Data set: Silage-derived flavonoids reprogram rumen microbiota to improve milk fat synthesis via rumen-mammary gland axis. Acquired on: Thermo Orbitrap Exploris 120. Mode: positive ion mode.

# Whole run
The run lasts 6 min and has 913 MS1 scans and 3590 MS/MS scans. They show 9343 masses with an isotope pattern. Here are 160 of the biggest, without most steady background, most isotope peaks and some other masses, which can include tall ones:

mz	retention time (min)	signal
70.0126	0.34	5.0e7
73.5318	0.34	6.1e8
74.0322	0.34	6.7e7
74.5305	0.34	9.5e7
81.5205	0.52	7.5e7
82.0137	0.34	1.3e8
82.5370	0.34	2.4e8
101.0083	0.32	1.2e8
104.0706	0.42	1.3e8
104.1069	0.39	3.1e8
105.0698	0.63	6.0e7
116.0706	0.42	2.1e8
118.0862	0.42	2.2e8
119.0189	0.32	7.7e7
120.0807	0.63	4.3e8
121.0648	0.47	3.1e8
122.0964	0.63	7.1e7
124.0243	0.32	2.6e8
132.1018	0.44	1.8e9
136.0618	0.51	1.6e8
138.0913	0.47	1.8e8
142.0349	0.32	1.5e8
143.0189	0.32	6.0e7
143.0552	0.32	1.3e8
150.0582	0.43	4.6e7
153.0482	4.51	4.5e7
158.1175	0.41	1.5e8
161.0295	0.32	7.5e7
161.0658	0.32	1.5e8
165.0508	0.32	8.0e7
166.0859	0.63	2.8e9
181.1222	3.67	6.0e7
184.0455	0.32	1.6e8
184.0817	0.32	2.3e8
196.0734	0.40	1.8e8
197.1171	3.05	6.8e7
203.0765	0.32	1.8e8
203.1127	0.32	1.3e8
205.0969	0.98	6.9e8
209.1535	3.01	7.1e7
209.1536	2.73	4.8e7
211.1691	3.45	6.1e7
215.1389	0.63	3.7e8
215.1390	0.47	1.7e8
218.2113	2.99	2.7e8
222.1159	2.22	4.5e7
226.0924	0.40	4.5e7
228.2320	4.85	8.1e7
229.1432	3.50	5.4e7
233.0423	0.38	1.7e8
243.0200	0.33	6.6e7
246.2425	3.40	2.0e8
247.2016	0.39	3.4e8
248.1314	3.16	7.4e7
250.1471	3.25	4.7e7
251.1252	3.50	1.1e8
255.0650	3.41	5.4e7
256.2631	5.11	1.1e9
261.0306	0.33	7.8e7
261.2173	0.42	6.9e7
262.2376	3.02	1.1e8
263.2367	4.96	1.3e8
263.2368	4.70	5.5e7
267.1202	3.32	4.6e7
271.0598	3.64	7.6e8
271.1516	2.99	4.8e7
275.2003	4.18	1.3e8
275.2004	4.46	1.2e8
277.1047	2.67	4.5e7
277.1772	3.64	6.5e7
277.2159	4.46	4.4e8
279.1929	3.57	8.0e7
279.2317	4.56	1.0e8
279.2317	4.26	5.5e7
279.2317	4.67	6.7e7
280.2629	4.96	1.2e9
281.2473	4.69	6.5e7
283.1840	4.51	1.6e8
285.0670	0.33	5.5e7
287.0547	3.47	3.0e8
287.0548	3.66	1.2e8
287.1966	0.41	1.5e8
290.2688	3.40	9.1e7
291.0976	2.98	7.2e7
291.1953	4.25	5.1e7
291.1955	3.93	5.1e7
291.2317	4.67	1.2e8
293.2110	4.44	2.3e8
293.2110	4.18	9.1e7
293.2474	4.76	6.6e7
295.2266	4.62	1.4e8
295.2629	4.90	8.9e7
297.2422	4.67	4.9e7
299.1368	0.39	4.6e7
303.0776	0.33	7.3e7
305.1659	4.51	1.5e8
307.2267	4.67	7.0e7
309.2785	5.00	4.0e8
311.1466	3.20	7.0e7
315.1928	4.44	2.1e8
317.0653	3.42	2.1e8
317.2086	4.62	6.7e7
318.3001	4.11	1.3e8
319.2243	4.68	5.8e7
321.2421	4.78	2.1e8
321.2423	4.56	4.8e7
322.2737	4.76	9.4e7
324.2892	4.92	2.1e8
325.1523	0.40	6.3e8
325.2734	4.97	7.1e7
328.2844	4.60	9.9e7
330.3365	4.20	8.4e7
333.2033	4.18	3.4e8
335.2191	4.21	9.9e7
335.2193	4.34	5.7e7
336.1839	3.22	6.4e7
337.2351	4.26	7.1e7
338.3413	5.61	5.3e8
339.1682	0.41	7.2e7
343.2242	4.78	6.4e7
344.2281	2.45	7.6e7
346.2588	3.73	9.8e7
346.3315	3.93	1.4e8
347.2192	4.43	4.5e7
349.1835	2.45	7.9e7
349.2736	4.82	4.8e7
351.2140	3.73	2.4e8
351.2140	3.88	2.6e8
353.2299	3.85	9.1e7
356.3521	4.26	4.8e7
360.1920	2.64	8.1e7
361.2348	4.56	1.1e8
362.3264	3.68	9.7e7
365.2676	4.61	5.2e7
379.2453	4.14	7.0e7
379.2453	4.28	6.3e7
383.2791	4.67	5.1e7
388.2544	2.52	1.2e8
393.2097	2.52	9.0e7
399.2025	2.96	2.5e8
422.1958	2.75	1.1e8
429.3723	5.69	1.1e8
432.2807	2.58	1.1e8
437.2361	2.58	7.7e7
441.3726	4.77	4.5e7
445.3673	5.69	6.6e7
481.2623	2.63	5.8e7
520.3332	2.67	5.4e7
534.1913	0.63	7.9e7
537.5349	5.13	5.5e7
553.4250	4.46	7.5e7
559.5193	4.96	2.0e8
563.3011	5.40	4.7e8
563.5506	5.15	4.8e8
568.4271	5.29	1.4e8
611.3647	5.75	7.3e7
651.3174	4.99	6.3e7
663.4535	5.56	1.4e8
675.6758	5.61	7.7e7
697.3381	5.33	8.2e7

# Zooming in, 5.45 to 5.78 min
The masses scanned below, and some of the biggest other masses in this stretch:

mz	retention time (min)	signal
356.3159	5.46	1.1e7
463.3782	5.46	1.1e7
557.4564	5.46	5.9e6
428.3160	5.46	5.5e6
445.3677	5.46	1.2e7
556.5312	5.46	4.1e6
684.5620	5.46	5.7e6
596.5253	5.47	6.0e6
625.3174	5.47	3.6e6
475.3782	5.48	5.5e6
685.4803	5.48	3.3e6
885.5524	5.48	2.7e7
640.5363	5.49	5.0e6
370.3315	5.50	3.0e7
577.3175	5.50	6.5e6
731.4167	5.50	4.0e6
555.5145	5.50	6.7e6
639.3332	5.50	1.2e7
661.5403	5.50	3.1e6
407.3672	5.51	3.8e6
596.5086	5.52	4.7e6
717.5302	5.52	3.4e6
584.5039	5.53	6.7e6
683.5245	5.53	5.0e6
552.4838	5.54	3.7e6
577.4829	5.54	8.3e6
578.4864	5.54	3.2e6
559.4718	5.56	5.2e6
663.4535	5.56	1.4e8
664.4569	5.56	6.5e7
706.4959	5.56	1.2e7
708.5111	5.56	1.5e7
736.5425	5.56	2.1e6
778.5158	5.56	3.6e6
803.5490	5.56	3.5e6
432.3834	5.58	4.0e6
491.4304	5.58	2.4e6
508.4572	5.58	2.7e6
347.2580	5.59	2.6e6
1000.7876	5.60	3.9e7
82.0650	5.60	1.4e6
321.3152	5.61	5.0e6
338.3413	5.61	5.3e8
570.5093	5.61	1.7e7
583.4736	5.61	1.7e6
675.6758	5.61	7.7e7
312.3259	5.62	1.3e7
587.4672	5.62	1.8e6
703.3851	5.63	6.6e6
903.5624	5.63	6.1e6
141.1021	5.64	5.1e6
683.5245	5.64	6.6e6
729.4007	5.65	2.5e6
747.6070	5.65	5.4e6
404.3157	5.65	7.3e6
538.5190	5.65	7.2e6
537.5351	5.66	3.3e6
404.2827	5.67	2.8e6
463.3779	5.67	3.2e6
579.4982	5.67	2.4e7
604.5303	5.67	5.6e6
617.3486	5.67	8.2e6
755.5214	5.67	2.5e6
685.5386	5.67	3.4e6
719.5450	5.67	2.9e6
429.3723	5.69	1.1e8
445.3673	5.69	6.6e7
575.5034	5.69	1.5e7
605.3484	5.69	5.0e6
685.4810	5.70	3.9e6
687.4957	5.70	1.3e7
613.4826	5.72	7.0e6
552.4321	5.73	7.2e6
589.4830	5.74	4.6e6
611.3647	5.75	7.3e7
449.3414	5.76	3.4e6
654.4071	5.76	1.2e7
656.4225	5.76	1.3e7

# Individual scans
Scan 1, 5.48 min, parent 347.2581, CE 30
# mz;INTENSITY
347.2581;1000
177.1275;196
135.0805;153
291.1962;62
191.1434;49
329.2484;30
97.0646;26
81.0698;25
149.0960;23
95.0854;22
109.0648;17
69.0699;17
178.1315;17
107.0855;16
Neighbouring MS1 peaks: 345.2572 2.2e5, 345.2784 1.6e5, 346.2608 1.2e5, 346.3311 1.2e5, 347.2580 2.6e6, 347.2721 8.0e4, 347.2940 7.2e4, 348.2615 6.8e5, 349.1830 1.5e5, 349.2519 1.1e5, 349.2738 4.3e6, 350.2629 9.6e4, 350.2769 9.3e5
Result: The ion is C22H35O3+. Estimated probability 0.99.
Peaks: m/z 69.0699 C5H9+; m/z 81.0698 C6H9+; m/z 95.0854 C7H11+; m/z 97.0646 C6H9O+; m/z 107.0855 C8H11+; m/z 109.0648 C7H9O+; m/z 135.0805 C9H11O+; m/z 149.0960 C10H13O+; m/z 177.1275 C12H17O+; m/z 191.1434 C13H19O+; m/z 291.1962 C18H27O3+; m/z 329.2484 C22H33O2+; m/z 347.2581 C22H35O3+ precursor

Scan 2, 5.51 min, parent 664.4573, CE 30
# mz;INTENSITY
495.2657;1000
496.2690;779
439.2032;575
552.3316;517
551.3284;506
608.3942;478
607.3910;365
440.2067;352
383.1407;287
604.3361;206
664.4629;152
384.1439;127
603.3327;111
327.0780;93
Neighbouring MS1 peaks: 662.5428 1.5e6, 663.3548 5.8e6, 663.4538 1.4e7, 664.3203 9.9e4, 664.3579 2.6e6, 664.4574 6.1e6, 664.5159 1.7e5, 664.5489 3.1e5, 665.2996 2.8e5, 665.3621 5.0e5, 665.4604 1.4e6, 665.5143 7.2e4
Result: Ion C42H64O4P+, likely [M+H]+ of C42H63O4P; structure open. The selected precursor is its M+1 isotope peak. Estimated probability 0.76.

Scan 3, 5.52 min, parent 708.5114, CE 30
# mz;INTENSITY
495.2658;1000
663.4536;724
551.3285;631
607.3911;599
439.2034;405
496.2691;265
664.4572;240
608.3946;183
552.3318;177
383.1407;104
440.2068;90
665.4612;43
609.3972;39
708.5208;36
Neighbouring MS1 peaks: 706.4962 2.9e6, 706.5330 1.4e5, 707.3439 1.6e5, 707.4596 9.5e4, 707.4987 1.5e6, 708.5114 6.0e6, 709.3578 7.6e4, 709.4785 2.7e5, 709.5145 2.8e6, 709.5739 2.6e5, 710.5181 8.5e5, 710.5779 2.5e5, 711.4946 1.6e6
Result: Mass differences fit C2H7N to 663.4536. Formula candidates: C44H71NO4P+ 0.25. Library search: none.

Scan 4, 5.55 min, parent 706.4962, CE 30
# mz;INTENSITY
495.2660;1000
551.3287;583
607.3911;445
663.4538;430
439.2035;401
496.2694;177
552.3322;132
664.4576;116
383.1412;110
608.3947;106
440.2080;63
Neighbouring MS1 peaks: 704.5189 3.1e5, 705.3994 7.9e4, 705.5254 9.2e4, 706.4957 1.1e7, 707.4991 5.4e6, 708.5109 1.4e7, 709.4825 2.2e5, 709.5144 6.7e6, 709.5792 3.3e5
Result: Formula candidates: C44H69NO4P+ 0.27. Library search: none.

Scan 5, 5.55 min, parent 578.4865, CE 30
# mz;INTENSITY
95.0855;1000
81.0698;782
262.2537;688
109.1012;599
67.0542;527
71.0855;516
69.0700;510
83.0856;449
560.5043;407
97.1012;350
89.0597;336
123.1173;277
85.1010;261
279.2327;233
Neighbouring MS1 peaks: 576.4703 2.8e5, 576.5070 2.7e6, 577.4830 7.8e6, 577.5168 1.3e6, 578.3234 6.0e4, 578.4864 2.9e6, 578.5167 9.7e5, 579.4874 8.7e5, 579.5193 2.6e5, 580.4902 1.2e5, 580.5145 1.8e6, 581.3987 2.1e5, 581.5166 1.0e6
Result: Fragments with one fitting formula: 123.1173 C9H15+, 109.1012 C8H13+, 97.1012 C7H13+, 95.0855 C7H11+, 89.0597 C4H9O2+, 85.1010 C6H13+, 83.0856 C6H11+, 81.0698 C6H9+, 71.0855 C5H11+, 69.0700 C5H9+, 67.0542 C5H7+. Often a marker: 89.0597 (polyethylene glycol unit); isomers are possible. No formula scored well. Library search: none.

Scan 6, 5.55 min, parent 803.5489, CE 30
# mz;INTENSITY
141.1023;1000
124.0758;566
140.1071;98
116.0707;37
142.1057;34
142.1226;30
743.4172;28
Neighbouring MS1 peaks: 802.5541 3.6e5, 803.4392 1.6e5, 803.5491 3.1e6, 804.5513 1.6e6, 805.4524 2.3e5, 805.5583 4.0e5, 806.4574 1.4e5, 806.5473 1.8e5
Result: Fragments with one fitting formula: 141.1023 C7H13N2O+, 140.1071 C8H14NO+, 124.0758 C7H10NO+. No formula scored well. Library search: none.

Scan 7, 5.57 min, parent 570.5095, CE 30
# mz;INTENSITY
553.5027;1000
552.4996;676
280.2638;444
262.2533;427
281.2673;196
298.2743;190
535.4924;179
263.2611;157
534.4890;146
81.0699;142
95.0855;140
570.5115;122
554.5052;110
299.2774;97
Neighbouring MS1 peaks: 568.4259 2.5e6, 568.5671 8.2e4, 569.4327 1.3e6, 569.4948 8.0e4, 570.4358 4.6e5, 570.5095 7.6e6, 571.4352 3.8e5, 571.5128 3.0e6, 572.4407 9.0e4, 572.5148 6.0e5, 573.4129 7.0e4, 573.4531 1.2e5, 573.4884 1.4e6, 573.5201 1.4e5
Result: The ion is C34H68NO5+. Estimated probability 1.00.
Peaks: m/z 81.0699 C6H9+; m/z 95.0855 C7H11+; m/z 262.2533 C18H32N+; m/z 280.2638 C18H34NO+; m/z 298.2743 C18H36NO2+; m/z 534.4890 C34H64NO3+; m/z 552.4996 C34H66NO4+; m/z 570.5115 C34H68NO5+ precursor

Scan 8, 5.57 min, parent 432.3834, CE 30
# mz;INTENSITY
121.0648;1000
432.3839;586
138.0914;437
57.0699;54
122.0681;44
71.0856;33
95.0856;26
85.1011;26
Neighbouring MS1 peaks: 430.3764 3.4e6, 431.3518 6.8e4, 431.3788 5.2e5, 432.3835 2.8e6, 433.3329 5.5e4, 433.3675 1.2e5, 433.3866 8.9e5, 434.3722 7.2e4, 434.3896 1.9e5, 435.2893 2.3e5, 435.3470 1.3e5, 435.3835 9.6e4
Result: [M+H]+ of C28H49NO2; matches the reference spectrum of CCCCCCCCCCCCCCCCCCCC(=O)NCCc1ccc(O)cc1. Chain isomers are possible. Belongs to Phenols.
Peaks: m/z 57.0699 C4H9+; m/z 71.0856 C5H11+; m/z 85.1011 C6H13+; m/z 95.0856 C7H11+; m/z 121.0648 C8H9O+; m/z 138.0914 C8H12NO+; m/z 432.3839 C28H50NO2+ precursor

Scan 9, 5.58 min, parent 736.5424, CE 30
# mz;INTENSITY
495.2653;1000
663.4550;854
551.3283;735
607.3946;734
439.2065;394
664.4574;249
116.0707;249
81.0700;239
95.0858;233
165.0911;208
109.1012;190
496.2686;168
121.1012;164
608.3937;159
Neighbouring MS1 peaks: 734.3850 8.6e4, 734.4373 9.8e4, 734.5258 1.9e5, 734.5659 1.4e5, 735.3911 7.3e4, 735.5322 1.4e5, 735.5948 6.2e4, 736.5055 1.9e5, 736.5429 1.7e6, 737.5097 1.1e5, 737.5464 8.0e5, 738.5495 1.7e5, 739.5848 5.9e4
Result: Fragments with one fitting formula: 121.1012 C9H13+, 116.0707 C5H10NO2+, 109.1012 C8H13+, 95.0858 C7H11+, 81.0700 C6H9+. Formula candidates: C46H75NO4P+ 0.24. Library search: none.

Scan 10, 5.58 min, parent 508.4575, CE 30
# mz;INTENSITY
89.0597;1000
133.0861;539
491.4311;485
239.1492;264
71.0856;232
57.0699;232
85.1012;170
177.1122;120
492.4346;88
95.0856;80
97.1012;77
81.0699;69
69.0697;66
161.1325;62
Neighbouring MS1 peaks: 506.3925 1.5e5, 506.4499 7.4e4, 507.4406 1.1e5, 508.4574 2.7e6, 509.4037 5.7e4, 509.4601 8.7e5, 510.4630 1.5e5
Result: Tentatively 2-[2-[2-[2-(2-octadecoxyethoxy)ethoxy]ethoxy]ethoxy]ethanol, CCCCCCCCCCCCCCCCCCOCCOCCOCCOCCOCCO or a related isomer (C28H58O6, [M+NH4]+). Estimated probability 0.57. Likely class: Organooxygen compounds.
Peaks: m/z 57.0699 C4H9+; m/z 69.0697 C5H9+; m/z 71.0856 C5H11+; m/z 81.0699 C6H9+; m/z 85.1012 C6H13+; m/z 95.0856 C7H11+; m/z 97.1012 C7H13+; m/z 161.1325 C12H17+; m/z 239.1492 C10H23O6+; m/z 491.4311 C28H59O6+

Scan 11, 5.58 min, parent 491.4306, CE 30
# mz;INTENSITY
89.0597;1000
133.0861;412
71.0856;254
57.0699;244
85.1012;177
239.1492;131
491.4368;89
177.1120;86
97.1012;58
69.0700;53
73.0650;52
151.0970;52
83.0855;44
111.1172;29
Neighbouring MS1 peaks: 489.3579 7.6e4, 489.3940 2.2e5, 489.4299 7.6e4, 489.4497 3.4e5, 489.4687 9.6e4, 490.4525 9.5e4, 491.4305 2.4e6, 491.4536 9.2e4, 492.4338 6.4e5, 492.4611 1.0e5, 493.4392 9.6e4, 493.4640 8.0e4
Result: Appears at about the same time as scan 10, and the two masses fit one molecule, C28H58O6, as [M+NH4]+ there and [M+H]+ here. The ion is then C28H59O6+.
Peaks: m/z 57.0699 C4H9+; m/z 69.0700 C5H9+; m/z 71.0856 C5H11+; m/z 73.0650 C4H9O+; m/z 83.0855 C6H11+; m/z 85.1012 C6H13+; m/z 97.1012 C7H13+; m/z 151.0970 C6H15O4+; m/z 239.1492 C10H23O6+

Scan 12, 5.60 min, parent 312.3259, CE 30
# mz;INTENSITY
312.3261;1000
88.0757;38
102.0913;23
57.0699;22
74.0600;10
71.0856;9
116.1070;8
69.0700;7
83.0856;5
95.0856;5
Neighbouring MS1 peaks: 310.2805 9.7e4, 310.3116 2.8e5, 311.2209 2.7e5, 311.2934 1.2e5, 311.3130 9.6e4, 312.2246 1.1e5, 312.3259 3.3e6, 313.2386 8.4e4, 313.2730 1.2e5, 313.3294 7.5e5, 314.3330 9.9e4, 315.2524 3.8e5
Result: The ion is C20H42NO+. Estimated probability 1.00. Likely class: Fatty Acyls. Possibly formed in the source.
Peaks: m/z 57.0699 C4H9+; m/z 69.0700 C5H9+; m/z 71.0856 C5H11+; m/z 74.0600 C3H8NO+; m/z 83.0856 C6H11+; m/z 88.0757 C4H10NO+; m/z 95.0856 C7H11+; m/z 102.0913 C5H12NO+; m/z 116.1070 C6H14NO+; m/z 312.3261 C20H42NO+ precursor

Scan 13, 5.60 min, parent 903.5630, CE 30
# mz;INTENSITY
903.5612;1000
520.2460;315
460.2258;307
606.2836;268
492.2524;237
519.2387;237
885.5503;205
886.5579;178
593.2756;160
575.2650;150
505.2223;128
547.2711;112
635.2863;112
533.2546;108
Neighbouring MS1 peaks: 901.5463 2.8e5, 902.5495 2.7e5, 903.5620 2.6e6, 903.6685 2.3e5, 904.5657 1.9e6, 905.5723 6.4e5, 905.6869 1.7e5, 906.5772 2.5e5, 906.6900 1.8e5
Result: Tentative composition C55H75N4O7+. This spectrum alone may not be enough to confirm it. Estimated probability 0.57.
Peaks: m/z 492.2524 C33H34NO3+; m/z 575.2650 C35H35N4O4+; m/z 593.2756 C35H37N4O5+; m/z 635.2863 C37H39N4O6+; m/z 885.5503 C55H73N4O6+; m/z 886.5579 C55H74N4O6+•; m/z 903.5612 C55H75N4O7+ precursor

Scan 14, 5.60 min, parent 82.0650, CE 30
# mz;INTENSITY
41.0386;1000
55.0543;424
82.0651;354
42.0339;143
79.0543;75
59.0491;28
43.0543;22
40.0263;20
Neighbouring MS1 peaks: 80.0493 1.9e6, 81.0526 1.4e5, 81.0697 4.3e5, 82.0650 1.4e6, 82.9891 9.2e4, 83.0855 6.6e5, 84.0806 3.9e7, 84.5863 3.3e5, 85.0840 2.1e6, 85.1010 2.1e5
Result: The ion is C5H8N+. Estimated probability 0.99.
Peaks: m/z 41.0386 C3H5+; m/z 42.0339 C2H4N+; m/z 55.0543 C4H7+; m/z 82.0651 C5H8N+ precursor

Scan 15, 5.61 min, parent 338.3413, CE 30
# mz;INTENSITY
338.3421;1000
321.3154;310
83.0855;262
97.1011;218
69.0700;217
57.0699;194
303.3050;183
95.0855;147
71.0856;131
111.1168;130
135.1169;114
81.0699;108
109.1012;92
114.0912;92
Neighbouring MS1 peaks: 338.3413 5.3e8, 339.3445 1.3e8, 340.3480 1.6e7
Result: The ion is C22H44NO+. Estimated probability 1.00. Likely class: Fatty Acyls. Possibly formed in the source.
Peaks: m/z 57.0699 C4H9+; m/z 69.0700 C5H9+; m/z 71.0856 C5H11+; m/z 81.0699 C6H9+; m/z 83.0855 C6H11+; m/z 95.0855 C7H11+; m/z 97.1011 C7H13+; m/z 109.1012 C8H13+; m/z 111.1168 C8H15+; m/z 114.0912 C6H12NO+; m/z 135.1169 C10H15+; m/z 303.3050 C22H39+; m/z 321.3154 C22H41O+; m/z 338.3421 C22H44NO+ precursor

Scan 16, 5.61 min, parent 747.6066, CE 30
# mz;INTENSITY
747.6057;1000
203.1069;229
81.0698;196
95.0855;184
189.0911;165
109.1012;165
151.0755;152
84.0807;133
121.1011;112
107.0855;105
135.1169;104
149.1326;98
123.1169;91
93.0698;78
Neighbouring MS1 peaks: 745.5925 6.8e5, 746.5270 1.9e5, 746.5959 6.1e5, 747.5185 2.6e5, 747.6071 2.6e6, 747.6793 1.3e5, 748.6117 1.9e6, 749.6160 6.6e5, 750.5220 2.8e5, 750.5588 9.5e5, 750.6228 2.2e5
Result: Fragments with one fitting formula: 151.0755 C9H11O2+, 149.1326 C11H17+, 135.1169 C10H15+, 123.1169 C9H15+, 121.1011 C9H13+, 109.1012 C8H13+, 107.0855 C8H11+, 95.0855 C7H11+, 93.0698 C7H9+, 84.0807 C5H10N+, 81.0698 C6H9+. Often a marker: 84.0807 (lysine or pipecolate immonium); isomers are possible. No formula scored well. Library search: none.

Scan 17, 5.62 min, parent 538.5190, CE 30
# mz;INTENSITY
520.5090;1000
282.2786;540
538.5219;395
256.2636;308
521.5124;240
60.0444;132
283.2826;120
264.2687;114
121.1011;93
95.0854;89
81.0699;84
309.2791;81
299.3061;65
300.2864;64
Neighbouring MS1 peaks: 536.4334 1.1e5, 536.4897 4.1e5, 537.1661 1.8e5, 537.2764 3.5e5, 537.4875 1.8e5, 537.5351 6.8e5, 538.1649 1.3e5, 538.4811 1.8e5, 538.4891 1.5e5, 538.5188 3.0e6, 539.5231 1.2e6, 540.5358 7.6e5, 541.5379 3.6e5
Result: Lipid Cer 34:1;O2 (C34H67NO3, [M+H]+); chains and positions are not fixed. Estimated probability 0.95.
Peaks: m/z 60.0444 C2H6NO+; m/z 81.0699 C6H9+; m/z 95.0854 C7H11+; m/z 121.1011 C9H13+; m/z 256.2636 C16H34NO+; m/z 264.2687 C18H34N+; m/z 282.2786 C18H36NO+; m/z 309.2791 C20H37O2+; m/z 520.5090 C34H66NO2+; m/z 538.5219 C34H68NO3+ precursor

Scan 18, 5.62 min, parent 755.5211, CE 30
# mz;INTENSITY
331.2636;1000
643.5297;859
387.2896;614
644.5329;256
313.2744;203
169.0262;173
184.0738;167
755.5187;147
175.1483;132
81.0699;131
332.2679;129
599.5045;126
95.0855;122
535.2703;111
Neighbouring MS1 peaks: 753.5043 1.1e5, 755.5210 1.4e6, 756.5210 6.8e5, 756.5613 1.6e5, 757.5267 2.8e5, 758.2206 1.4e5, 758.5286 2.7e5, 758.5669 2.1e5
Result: Fragments with one fitting formula: 95.0855 C7H11+, 81.0699 C6H9+. No formula scored well. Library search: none.

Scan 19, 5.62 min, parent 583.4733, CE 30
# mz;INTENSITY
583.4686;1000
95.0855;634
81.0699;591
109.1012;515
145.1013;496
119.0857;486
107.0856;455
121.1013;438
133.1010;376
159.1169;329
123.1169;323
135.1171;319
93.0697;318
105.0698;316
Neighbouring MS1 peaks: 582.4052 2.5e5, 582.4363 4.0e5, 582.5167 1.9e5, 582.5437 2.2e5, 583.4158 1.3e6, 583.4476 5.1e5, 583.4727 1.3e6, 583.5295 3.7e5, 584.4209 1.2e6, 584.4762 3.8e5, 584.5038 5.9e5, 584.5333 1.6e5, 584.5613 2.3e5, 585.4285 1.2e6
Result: Fragments with one fitting formula: 159.1169 C12H15+, 145.1013 C11H13+, 135.1171 C10H15+, 133.1010 C10H13+, 123.1169 C9H15+, 121.1013 C9H13+, 119.0857 C9H11+, 109.1012 C8H13+, 107.0856 C8H11+, 105.0698 C8H9+, 95.0855 C7H11+, 93.0697 C7H9+, 81.0699 C6H9+. Formula candidates: C38H63O4+ 0.47. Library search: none. The spectrum may be mixed.

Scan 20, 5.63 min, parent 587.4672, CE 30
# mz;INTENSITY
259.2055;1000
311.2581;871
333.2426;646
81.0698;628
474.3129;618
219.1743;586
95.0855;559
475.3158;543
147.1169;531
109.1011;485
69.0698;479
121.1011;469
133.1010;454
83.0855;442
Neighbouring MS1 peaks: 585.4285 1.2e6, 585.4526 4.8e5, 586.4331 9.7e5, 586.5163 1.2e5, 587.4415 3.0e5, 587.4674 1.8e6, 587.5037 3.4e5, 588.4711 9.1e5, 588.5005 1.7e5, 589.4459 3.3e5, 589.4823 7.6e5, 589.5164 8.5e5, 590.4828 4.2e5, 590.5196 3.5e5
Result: Fragments with one fitting formula: 147.1169 C11H15+, 133.1010 C10H13+, 121.1011 C9H13+, 109.1011 C8H13+, 95.0855 C7H11+, 83.0855 C6H11+, 81.0698 C6H9+, 69.0698 C5H9+. No formula scored well. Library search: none.

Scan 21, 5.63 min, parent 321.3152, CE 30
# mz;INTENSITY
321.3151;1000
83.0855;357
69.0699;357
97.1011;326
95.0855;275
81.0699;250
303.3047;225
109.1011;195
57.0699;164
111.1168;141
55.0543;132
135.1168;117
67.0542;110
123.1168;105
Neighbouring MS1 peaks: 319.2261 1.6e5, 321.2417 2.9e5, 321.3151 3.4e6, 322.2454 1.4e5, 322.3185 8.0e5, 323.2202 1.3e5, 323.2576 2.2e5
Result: Comes out with scan 15, and the two masses fit one molecule, C22H43NO, as [M+H]+ there and [M+H-NH3]+ here. That would make the ion C22H41O+.
Peaks: m/z 55.0543 C4H7+; m/z 57.0699 C4H9+; m/z 67.0542 C5H7+; m/z 69.0699 C5H9+; m/z 81.0699 C6H9+; m/z 83.0855 C6H11+; m/z 95.0855 C7H11+; m/z 97.1011 C7H13+; m/z 109.1011 C8H13+; m/z 111.1168 C8H15+; m/z 123.1168 C9H15+; m/z 135.1168 C10H15+; m/z 303.3047 C22H39+; m/z 321.3151 C22H41O+ precursor

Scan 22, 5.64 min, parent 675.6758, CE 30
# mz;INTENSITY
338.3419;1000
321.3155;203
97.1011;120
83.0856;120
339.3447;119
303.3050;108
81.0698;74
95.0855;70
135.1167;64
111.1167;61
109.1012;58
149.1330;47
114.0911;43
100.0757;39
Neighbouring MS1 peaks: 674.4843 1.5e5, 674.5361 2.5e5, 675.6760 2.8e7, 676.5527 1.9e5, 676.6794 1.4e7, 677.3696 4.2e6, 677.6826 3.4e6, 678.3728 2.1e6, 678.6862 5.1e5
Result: Comes out with scan 15, and together they fit one molecule, C22H43NO, as [M+H]+ there and [2M+H]+ here. That would make the ion C44H87N2O2+.
Peaks: m/z 81.0698 C6H9+; m/z 83.0856 C6H11+; m/z 95.0855 C7H11+; m/z 97.1011 C7H13+; m/z 109.1012 C8H13+; m/z 111.1167 C8H15+; m/z 114.0911 C6H12NO+; m/z 135.1167 C10H15+; m/z 149.1330 C11H17+; m/z 303.3050 C22H39+; m/z 321.3155 C22H41O+; m/z 338.3419 C22H44NO+

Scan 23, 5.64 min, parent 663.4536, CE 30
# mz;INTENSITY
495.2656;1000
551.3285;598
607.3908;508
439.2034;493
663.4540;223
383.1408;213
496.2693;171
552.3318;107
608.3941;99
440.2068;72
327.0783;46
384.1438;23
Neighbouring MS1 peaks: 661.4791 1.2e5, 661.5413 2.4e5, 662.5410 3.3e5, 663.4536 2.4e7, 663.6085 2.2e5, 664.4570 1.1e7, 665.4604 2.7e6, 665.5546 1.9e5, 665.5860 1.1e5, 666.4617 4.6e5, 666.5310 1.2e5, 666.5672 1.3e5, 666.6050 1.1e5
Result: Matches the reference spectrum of Tris(2,4-di-tert-butylphenyl)phosphate. Formula C42H63O4P, ion [M+H]+, structure CC(C)(C)c1cc(C(C)(C)C)ccc1OP(=O)(Oc1ccc(C(C)(C)C)cc1C(C)(C)C)Oc1ccc(C(C)(C)C)cc1C(C)(C)C. (Organic acids and derivatives / Organic phosphoric acids and derivatives).
Peaks: m/z 327.0783 C18H16O4P+; m/z 383.1408 C22H24O4P+; m/z 439.2034 C26H32O4P+; m/z 495.2656 C30H40O4P+; m/z 551.3285 C34H48O4P+; m/z 607.3908 C38H56O4P+; m/z 663.4540 C42H64O4P+ precursor

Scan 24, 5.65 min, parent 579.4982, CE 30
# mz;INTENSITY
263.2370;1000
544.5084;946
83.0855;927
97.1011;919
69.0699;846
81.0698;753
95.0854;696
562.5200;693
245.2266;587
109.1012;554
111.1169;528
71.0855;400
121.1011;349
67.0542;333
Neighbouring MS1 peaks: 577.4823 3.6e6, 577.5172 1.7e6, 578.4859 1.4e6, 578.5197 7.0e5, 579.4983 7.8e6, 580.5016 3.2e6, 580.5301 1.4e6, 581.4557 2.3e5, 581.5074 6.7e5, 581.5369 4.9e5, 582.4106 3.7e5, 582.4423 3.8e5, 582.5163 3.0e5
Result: Fragments with one fitting formula: 121.1011 C9H13+, 111.1169 C8H15+, 109.1012 C8H13+, 97.1011 C7H13+, 95.0854 C7H11+, 83.0855 C6H11+, 81.0698 C6H9+, 71.0855 C5H11+, 69.0699 C5H9+, 67.0542 C5H7+. No formula scored well. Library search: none.

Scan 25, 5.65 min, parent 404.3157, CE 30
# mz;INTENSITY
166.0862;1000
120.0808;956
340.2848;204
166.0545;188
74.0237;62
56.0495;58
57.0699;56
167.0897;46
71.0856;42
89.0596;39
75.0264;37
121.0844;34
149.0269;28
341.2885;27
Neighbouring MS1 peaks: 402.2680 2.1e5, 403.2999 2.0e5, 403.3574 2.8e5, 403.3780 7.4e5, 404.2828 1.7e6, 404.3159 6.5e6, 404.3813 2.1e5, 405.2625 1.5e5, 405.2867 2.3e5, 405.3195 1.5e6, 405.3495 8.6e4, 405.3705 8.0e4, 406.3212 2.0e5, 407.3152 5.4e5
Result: Likely Phe-C16:0, CCCCCCCCCCCCCCCC(=O)NC(Cc1ccccc1)C(=O)O or a close isomer (C25H41NO3, [M+H]+). Estimated probability 0.80. Likely class: Carboxylic acids and derivatives.
Peaks: m/z 56.0495 C3H6N+; m/z 57.0699 C4H9+; m/z 71.0856 C5H11+; m/z 74.0237 C2H4NO2+; m/z 120.0808 C8H10N+; m/z 166.0862 C9H12NO2+; m/z 340.2848 C20H38NO3+

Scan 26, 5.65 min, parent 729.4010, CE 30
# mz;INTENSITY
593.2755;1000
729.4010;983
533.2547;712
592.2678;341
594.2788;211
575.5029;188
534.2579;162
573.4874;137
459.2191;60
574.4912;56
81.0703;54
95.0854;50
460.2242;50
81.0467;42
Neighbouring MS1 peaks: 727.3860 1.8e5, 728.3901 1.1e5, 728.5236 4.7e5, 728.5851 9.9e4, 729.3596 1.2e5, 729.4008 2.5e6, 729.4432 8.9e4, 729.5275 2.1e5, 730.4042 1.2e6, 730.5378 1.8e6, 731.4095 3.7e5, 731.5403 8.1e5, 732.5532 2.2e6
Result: Fragments with one fitting formula: 95.0854 C7H11+, 81.0703 C6H9+. No formula scored well. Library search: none.

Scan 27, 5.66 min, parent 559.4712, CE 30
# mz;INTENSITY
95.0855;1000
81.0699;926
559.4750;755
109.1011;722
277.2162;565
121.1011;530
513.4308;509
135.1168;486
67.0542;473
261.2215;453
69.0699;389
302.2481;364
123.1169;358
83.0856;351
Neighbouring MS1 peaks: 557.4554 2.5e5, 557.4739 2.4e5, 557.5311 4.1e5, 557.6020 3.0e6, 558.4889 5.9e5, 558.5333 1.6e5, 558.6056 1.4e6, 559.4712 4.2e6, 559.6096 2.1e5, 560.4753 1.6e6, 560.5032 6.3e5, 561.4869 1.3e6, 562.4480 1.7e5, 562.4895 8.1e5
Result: Tentative composition C36H63O4+. Estimated probability 0.82.
Peaks: m/z 67.0542 C5H7+; m/z 69.0699 C5H9+; m/z 81.0699 C6H9+; m/z 83.0856 C6H11+; m/z 95.0855 C7H11+; m/z 109.1011 C8H13+; m/z 121.1011 C9H13+; m/z 123.1169 C9H15+; m/z 135.1168 C10H15+; m/z 261.2215 C18H29O+; m/z 277.2162 C18H29O2+; m/z 513.4308 C34H57O3+; m/z 559.4750 C36H63O4+ precursor

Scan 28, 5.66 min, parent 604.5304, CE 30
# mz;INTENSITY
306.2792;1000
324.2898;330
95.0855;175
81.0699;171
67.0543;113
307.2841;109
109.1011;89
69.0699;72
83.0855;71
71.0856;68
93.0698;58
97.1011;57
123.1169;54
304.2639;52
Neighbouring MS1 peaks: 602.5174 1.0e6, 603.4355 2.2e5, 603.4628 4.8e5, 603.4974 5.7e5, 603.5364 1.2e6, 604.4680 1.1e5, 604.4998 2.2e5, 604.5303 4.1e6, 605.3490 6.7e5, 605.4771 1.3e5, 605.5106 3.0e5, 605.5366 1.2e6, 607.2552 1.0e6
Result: Formula only (level 4): ion C38H70NO4+; adduct uncertain.
Peaks: m/z 67.0543 C5H7+; m/z 69.0699 C5H9+; m/z 71.0856 C5H11+; m/z 81.0699 C6H9+; m/z 83.0855 C6H11+; m/z 93.0698 C7H9+; m/z 95.0855 C7H11+; m/z 97.1011 C7H13+; m/z 109.1011 C8H13+; m/z 123.1169 C9H15+; m/z 304.2639 C20H34NO+; m/z 306.2792 C20H36NO+; m/z 324.2898 C20H38NO2+

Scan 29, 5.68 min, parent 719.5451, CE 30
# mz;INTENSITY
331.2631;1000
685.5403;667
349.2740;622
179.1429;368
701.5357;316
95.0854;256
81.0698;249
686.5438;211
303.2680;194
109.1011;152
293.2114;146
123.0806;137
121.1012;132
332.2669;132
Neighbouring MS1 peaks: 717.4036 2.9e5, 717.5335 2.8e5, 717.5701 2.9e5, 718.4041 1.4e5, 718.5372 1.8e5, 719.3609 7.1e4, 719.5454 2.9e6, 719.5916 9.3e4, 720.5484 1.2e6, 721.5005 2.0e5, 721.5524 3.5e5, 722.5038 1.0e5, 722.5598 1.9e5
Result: C43H75O8+ fits the precursor's mass; [M+H]+ of C43H74O8. Structure not assigned.
Peaks: m/z 81.0698 C6H9+; m/z 95.0854 C7H11+; m/z 109.1011 C8H13+; m/z 121.1012 C9H13+; m/z 123.0806 C8H11O+; m/z 179.1429 C12H19O+; m/z 293.2114 C18H29O3+; m/z 303.2680 C21H35O+; m/z 331.2631 C22H35O2+; m/z 349.2740 C22H37O3+; m/z 701.5357 C43H73O7+

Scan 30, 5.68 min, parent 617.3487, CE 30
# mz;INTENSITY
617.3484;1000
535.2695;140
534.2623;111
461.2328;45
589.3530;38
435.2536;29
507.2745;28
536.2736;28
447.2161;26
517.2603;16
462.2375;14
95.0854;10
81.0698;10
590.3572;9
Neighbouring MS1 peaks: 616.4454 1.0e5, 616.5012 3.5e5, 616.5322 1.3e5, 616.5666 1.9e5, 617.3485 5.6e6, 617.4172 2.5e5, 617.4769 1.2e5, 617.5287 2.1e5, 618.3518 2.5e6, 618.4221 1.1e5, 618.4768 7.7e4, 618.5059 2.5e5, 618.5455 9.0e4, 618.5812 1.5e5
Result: Mass differences fit CO to 589.3530. Fragments with one fitting formula: 95.0854 C7H11+, 81.0698 C6H9+. Formula candidates: C38H49O7+ 0.16. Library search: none.

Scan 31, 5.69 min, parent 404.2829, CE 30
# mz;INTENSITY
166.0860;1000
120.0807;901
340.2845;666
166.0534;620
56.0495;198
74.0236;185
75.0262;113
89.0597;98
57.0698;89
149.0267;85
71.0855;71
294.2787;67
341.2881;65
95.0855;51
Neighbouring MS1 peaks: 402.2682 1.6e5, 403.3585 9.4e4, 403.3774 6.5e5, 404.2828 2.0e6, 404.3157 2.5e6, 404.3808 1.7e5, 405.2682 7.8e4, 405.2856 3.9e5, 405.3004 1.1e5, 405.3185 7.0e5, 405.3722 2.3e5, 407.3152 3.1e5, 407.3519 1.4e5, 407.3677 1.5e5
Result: Formula candidates: C21H42NO4S+ 0.98. The first would be C21H41NO4S as [M+H]+. Under C21H42NO4S+: assigned product ions: 340.2845 C20H38NO3+, 294.2787 C19H36NO+, 166.0860 C9H12NO2+, 166.0534 C5H12NO3S+, 149.0267 C5H9O3S+, 120.0807 C8H10N+, 95.0855 C7H11+, 75.0262 C3H7S+, 74.0236 C2H4NO2+, 71.0855 C5H11+, 57.0698 C4H9+, 56.0495 C3H6N+. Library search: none. The spectrum may be mixed.

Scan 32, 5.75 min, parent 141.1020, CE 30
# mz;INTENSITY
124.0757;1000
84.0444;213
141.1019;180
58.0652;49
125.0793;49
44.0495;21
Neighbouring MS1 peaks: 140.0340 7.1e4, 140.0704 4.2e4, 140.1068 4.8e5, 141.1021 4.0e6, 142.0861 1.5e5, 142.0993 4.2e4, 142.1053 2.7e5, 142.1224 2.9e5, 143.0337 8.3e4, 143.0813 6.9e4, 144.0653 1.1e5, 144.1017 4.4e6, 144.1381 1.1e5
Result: The ion is C7H13N2O+. Estimated probability 1.00.
Peaks: m/z 58.0652 C3H8N+; m/z 84.0444 C4H6NO+; m/z 124.0757 C7H10NO+; m/z 141.1019 C7H13N2O+ precursor

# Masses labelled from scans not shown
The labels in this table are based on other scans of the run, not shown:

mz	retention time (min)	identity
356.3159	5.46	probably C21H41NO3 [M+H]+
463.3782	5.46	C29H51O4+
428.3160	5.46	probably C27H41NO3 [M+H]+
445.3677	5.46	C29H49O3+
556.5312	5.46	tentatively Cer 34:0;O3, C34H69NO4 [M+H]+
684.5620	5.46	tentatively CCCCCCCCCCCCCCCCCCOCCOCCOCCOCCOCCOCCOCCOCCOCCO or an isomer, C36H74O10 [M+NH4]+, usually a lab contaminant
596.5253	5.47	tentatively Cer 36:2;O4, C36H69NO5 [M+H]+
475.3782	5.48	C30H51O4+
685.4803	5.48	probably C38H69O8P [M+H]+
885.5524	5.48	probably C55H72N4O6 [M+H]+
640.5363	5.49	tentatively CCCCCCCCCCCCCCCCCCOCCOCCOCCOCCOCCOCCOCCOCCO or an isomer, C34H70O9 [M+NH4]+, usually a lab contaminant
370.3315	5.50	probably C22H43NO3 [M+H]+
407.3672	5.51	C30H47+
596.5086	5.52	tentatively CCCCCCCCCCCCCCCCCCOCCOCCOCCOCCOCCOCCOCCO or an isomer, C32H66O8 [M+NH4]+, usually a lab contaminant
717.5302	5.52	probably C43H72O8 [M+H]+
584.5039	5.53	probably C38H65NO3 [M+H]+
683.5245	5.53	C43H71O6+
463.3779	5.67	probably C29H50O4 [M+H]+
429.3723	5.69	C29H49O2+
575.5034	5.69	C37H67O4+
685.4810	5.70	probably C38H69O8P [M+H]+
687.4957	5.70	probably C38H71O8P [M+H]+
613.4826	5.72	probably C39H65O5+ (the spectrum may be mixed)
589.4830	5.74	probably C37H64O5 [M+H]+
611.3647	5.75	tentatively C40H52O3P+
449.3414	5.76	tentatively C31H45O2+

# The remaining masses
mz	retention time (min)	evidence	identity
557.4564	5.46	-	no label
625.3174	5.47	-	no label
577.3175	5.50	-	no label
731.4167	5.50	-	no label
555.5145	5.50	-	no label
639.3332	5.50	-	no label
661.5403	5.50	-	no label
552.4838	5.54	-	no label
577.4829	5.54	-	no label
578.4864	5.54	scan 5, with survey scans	probably an isotope peak of 577.4829
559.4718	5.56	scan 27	tentatively C36H63O4+
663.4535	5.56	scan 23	putatively Tris(2,4-di-tert-butylphenyl)phosphate, C42H63O4P [M+H]+, usually a lab contaminant
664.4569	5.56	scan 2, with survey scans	probably an isotope peak of 663.4535
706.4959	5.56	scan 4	no label
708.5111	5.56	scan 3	no label
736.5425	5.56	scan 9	no label
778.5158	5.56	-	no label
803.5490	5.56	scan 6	no label
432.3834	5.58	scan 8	putatively CCCCCCCCCCCCCCCCCCCC(=O)NCCc1ccc(O)cc1 or an isomer, C28H49NO2 [M+H]+
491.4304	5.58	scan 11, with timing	probably [M+H]+ of the molecule that gives 508.4572 (C28H58O6), usually a lab contaminant
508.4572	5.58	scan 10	tentatively 2-[2-[2-[2-(2-octadecoxyethoxy)ethoxy]ethoxy]ethoxy]ethanol or an isomer, C28H58O6 [M+NH4]+, usually a lab contaminant
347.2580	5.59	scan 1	C22H35O3+
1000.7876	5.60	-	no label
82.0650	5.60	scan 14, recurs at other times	C5H8N+ (perhaps background, or a peak's tail)
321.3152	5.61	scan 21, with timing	probably [M+H-NH3]+ of the molecule that gives 338.3413 (C22H43NO)
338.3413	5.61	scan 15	C22H44NO+, which with 675.6758 and 321.3152 fits [M+H]+ of C22H43NO
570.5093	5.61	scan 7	C34H68NO5+
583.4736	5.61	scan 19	no label
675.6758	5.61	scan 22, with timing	probably [2M+H]+ of the molecule that gives 338.3413 (C22H43NO)
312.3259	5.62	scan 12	C20H42NO+
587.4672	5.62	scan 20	no label
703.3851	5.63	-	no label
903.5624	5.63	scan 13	tentatively C55H75N4O7+
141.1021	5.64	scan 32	C7H13N2O+
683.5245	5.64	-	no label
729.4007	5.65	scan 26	no label
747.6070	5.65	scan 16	no label
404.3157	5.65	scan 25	likely Phe-C16:0 or an isomer, C25H41NO3 [M+H]+
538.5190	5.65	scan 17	Cer 34:1;O2, C34H67NO3 [M+H]+
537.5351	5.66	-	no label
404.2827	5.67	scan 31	no label
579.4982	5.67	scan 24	no label
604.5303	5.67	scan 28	C38H70NO4+
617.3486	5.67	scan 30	no label
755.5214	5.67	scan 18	no label
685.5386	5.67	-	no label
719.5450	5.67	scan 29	probably C43H74O8 [M+H]+
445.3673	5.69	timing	probably [M+H-H2O]+ of the molecule that gives 463.3779 (C29H50O4)
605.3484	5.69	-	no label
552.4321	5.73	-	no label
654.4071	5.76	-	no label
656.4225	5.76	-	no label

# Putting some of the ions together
- At 5.58 min, 2 masses probably come from one molecule, tentatively 2-[2-[2-[2-(2-octadecoxyethoxy)ethoxy]ethoxy]ethoxy]ethanol or an isomer (C28H58O6), usually a lab contaminant: 508.4572 [M+NH4]+ and 491.4304 [M+H]+.
- At 5.61 min, 3 masses probably come from one molecule, C22H43NO: 338.3413 [M+H]+, 675.6758 [2M+H]+ and 321.3152 [M+H-NH3]+.
- At 5.67 min, 2 masses probably come from one molecule, C29H50O4: 463.3779 [M+H]+ and 445.3673 [M+H-H2O]+.